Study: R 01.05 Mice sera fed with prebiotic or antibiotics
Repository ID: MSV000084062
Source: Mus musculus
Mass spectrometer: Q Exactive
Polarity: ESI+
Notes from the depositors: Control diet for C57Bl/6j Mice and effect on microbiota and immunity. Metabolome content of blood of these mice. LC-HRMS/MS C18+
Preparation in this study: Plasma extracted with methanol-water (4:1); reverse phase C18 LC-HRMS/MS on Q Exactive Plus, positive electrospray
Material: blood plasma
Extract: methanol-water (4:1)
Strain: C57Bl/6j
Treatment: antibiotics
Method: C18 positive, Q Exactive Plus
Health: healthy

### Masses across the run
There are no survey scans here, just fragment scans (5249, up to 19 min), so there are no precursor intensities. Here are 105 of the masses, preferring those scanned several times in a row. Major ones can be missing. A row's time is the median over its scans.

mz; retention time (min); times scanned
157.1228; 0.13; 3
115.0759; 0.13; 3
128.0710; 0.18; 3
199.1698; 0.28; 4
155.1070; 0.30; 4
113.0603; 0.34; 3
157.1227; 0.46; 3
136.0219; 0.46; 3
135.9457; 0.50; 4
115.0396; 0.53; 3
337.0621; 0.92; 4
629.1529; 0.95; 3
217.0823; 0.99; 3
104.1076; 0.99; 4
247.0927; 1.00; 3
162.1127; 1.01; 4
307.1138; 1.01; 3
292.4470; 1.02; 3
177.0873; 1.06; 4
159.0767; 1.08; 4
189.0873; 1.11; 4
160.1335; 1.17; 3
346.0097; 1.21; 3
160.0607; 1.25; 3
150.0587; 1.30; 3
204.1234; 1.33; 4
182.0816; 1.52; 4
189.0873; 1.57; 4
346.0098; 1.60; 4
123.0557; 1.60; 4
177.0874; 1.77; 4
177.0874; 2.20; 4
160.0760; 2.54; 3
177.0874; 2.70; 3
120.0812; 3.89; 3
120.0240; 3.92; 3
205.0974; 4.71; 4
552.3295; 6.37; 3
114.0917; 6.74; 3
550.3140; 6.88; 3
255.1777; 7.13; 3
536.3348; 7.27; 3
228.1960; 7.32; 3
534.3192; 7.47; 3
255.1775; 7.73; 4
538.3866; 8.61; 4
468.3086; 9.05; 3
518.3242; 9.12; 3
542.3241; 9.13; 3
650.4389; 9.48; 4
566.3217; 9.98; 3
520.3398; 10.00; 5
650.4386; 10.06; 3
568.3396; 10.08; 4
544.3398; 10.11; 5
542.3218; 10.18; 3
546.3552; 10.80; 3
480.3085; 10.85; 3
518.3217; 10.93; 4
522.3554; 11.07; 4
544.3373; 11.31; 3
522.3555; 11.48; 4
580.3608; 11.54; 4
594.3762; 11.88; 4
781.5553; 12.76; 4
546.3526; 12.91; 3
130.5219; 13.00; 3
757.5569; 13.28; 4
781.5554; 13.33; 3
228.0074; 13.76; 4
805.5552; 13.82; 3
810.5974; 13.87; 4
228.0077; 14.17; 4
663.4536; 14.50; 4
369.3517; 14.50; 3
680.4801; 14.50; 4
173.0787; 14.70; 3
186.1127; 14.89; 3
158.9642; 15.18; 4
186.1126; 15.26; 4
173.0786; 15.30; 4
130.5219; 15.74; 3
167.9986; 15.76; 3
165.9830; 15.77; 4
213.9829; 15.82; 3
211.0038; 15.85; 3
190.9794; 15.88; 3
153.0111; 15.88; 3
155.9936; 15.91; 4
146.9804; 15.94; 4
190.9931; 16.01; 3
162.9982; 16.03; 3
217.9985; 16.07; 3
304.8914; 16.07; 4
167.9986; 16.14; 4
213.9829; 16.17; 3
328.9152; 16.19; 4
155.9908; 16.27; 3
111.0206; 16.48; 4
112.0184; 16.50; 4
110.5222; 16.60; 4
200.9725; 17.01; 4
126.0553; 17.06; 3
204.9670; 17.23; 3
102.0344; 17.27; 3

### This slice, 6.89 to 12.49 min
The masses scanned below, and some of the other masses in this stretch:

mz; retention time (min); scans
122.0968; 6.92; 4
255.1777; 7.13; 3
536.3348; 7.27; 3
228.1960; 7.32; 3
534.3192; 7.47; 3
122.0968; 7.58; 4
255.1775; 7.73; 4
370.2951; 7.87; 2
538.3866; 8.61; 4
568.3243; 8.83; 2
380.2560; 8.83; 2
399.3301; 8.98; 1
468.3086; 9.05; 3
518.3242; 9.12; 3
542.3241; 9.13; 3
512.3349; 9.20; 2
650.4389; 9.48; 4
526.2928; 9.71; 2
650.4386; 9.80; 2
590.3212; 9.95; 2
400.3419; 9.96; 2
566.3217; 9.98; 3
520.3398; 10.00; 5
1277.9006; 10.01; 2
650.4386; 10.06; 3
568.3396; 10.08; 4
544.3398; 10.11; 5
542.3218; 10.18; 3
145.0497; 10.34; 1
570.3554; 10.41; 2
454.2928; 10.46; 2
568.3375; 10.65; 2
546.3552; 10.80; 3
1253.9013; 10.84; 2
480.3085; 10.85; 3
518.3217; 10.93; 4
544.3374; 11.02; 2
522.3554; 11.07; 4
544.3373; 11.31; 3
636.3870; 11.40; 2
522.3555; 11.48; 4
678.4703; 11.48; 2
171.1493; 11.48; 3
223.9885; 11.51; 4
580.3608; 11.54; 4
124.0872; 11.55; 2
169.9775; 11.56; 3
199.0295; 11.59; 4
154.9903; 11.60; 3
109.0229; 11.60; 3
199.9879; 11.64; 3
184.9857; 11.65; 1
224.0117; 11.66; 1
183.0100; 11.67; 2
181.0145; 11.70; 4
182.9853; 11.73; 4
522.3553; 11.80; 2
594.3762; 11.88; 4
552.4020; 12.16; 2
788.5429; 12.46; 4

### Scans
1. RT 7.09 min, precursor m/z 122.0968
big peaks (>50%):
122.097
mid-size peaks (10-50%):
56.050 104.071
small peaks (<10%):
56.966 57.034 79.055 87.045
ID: [M+H]+ of C8H11N; best candidate, uncertain: Phenethylamine, NCCc1ccccc1.

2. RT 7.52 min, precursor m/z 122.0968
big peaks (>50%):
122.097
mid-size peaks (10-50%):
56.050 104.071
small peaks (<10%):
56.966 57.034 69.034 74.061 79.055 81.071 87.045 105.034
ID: [M+H]+ of C8H11N; best candidate, uncertain: Phenethylamine, NCCc1ccccc1.

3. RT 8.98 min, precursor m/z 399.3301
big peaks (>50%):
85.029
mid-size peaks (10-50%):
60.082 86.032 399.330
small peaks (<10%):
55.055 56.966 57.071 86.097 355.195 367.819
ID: Ion formula probably C23H44NO4+. The selected precursor is its M+1 isotope peak. Confidence 0.62.

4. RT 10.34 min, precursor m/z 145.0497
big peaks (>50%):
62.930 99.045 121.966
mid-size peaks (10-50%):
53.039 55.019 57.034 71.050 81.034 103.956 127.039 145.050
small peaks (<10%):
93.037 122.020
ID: Composition C6H9O4+; not identified further. Confidence 0.99.
Assigned peaks:
53.039 C4H5+ (loss of C2H4O4)
55.019 C3H3O+ (loss of C3H6O3)
57.034 C3H5O+ (loss of C3H4O3)
71.050 C4H7O+ (loss of C2H2O3)
81.034 C5H5O+ (loss of CH2O2 + H2O)
99.045 C5H7O2+ (loss of CH2O2)
127.039 C6H7O3+ (loss of H2O)
145.050 precursor

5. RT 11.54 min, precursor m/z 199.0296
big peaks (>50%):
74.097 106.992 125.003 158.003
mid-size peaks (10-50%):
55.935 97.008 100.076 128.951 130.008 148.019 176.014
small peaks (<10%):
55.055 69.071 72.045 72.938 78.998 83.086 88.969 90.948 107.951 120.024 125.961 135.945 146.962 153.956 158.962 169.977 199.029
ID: No confident match or formula.

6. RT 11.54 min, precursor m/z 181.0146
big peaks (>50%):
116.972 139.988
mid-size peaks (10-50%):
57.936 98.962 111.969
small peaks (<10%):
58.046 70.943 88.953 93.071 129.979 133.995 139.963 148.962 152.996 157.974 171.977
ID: Likely inorganic or metal-containing ion. Confidence 0.80.

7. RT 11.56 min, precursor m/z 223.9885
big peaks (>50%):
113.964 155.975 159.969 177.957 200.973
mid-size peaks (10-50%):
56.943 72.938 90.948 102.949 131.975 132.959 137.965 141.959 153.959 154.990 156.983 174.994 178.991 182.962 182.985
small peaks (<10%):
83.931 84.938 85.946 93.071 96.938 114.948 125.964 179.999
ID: Likely inorganic or metal-containing ion. Confidence 0.80.

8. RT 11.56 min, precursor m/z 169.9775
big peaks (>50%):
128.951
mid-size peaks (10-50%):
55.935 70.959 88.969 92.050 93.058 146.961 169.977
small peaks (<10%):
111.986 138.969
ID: Likely inorganic or metal-containing ion. Confidence 0.80.

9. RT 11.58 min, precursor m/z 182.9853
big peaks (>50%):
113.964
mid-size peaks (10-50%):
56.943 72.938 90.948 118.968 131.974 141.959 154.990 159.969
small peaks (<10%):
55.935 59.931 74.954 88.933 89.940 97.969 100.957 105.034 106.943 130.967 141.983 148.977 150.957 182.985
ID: Likely inorganic or metal-containing ion. Confidence 0.80.

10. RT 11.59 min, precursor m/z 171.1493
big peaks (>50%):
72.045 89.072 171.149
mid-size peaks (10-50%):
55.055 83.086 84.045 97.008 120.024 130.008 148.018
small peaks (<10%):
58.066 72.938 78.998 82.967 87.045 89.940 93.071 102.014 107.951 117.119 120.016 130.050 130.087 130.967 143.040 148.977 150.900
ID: C9H19N2O+; most likely C9H18N2O as [M+H]+. No structure assigned. Confidence 0.78.
Assigned peaks:
55.055 C4H7+
72.045 C3H6NO+ (loss of C6H13N)
83.086 C6H11+ (loss of C3H8N2O)
84.045 C4H6NO+ (loss of C5H13N)
89.072 C3H9N2O+ (loss of C6H10)
171.149 precursor
Candidates for C9H18N2O [M+H]+, with the chance of each:
3-Cyclohexyl-1,1-dimethylurea, CN(C)C(=O)NC1CCCCC1: 0.43
something else: 0.57

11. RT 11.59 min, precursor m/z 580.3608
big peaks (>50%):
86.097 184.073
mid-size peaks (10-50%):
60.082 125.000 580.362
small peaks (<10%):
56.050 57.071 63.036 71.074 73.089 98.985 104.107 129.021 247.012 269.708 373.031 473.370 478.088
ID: C28H55NO9P+; most likely C28H54NO9P as [M+H]+. No structure assigned. Confidence 0.78.
Assigned peaks:
60.082 C3H10N+
86.097 C5H12N+
104.107 C5H14NO+
125.000 C2H6O4P+
184.073 C5H15NO4P+
580.362 precursor

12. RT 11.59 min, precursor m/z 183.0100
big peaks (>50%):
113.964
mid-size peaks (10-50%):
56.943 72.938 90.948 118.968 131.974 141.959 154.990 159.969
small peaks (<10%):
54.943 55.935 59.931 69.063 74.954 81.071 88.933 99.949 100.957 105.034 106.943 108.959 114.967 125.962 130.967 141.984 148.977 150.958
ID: Likely inorganic or metal-containing ion. Confidence 0.80.

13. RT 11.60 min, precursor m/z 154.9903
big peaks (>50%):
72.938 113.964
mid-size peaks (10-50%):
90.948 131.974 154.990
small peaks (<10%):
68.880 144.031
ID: Likely inorganic or metal-containing ion. Confidence 0.80.

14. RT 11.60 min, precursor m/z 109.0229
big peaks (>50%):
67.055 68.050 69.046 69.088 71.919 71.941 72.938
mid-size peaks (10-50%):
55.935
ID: Likely inorganic or metal-containing ion. Confidence 0.80.

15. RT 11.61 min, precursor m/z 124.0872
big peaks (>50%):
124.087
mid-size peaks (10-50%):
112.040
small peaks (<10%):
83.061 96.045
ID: Composition C6H10N3+; not identified further. This scan alone may not settle the call.

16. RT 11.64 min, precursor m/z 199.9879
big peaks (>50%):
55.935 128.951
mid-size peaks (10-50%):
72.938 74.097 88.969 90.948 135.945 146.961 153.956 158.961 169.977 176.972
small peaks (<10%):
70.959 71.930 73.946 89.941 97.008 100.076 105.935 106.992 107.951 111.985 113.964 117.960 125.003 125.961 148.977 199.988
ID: Likely inorganic or metal-containing ion. Confidence 0.80.

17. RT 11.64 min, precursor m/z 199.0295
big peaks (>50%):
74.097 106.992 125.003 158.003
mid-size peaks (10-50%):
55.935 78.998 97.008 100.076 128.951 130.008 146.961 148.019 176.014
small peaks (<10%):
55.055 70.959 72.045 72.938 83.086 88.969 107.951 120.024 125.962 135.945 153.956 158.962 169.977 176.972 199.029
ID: No confident match or formula.

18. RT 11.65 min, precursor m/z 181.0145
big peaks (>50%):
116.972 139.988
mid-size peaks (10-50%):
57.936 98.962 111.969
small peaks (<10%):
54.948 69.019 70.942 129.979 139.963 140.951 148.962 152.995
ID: Likely inorganic or metal-containing ion. Confidence 0.80.

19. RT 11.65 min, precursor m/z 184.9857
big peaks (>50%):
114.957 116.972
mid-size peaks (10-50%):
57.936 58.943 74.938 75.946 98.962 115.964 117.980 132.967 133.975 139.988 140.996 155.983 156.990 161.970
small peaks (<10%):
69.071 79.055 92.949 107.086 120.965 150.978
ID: Likely inorganic or metal-containing ion. Confidence 0.80.

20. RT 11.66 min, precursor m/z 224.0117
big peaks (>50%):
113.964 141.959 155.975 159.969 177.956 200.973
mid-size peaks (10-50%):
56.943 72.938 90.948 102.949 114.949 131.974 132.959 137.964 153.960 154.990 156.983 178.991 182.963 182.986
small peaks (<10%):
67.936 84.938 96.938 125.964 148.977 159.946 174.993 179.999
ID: Likely inorganic or metal-containing ion. Confidence 0.80.

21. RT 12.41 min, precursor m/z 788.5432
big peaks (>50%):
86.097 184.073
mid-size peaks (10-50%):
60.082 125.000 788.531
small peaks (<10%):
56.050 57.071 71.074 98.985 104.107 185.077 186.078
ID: Probably PS 36:2, C42H78NO10P, as [M+H]+. Confidence 0.83.
Assigned peaks:
60.082 C3H10N+
86.097 C5H12N+
104.107 C5H14NO+
125.000 C2H6O4P+
184.073 C5H15NO4P+

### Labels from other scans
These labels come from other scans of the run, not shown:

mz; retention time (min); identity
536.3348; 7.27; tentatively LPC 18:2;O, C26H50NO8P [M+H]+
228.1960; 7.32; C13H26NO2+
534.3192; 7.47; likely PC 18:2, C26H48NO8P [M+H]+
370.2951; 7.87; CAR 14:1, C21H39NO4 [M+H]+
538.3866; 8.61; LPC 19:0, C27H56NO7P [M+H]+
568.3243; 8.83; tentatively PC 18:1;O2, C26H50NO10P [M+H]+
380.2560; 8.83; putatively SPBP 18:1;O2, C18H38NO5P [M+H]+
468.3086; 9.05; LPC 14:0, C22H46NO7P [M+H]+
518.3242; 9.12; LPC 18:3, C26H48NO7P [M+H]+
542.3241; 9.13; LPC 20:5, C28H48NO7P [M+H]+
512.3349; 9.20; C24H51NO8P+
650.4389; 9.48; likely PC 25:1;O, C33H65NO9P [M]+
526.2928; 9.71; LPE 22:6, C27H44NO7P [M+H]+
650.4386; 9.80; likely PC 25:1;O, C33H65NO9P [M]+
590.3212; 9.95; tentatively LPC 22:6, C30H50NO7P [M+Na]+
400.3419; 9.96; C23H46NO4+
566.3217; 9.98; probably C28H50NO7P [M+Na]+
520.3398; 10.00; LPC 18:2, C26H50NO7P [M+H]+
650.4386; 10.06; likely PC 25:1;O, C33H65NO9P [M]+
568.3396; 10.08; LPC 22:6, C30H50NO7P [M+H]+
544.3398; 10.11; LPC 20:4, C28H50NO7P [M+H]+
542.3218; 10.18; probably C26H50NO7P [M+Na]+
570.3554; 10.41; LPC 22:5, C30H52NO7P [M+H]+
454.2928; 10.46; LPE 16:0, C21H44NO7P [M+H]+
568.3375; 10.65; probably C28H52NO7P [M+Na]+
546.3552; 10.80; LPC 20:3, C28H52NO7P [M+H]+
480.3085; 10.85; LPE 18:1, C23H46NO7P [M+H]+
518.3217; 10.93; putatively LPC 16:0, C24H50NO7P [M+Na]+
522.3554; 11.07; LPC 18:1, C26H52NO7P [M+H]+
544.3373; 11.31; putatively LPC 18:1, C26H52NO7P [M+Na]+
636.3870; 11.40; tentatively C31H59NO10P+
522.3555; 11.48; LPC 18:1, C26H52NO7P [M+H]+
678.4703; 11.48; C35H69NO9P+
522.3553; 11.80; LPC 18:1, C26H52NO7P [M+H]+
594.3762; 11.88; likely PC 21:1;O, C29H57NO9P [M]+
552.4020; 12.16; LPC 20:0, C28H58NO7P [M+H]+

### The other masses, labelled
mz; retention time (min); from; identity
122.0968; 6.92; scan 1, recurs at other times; tentatively Phenethylamine, C8H11N [M+H]+ (perhaps background, or a peak's tail)
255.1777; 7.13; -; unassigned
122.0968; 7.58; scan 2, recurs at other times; tentatively Phenethylamine, C8H11N [M+H]+ (perhaps background, or a peak's tail)
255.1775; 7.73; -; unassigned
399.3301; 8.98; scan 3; perhaps an isotope peak of C23H44NO4+
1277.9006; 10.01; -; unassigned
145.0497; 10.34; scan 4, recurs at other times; C6H9O4+ (perhaps background, or a peak's tail)
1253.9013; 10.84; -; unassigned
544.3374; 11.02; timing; probably [M+Na]+ of the molecule that gives 522.3554 (LPC 18:1)
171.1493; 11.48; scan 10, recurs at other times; probably C9H18N2O [M+H]+ (perhaps background, or a peak's tail)
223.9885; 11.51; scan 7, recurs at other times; probably an inorganic or metal-containing ion (perhaps background, or a peak's tail)
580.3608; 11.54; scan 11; probably C28H54NO9P [M+H]+
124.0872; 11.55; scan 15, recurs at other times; probably C6H10N3+ (perhaps background, or a peak's tail)
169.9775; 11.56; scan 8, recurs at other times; probably an inorganic or metal-containing ion (perhaps background, or a peak's tail)
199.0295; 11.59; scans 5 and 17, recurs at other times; unassigned (perhaps background, or a peak's tail)
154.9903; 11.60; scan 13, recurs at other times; probably an inorganic or metal-containing ion (perhaps background, or a peak's tail)
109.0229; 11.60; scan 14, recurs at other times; probably an inorganic or metal-containing ion (perhaps background, or a peak's tail)
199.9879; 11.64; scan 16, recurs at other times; probably an inorganic or metal-containing ion (perhaps background, or a peak's tail)
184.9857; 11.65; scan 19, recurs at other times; probably an inorganic or metal-containing ion (perhaps background, or a peak's tail)
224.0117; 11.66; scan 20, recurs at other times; probably an inorganic or metal-containing ion (perhaps background, or a peak's tail)
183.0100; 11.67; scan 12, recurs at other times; probably an inorganic or metal-containing ion (perhaps background, or a peak's tail)
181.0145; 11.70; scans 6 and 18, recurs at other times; probably an inorganic or metal-containing ion (perhaps background, or a peak's tail)
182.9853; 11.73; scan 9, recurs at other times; probably an inorganic or metal-containing ion (perhaps background, or a peak's tail)
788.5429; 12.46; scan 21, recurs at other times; likely PS 36:2, C42H78NO10P [M+H]+ (perhaps background, or a peak's tail)

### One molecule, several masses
- At 11.07 min, 2 masses probably come from one molecule, LPC 18:1 (C26H52NO7P): 522.3554 [M+H]+ and 544.3374 [M+Na]+.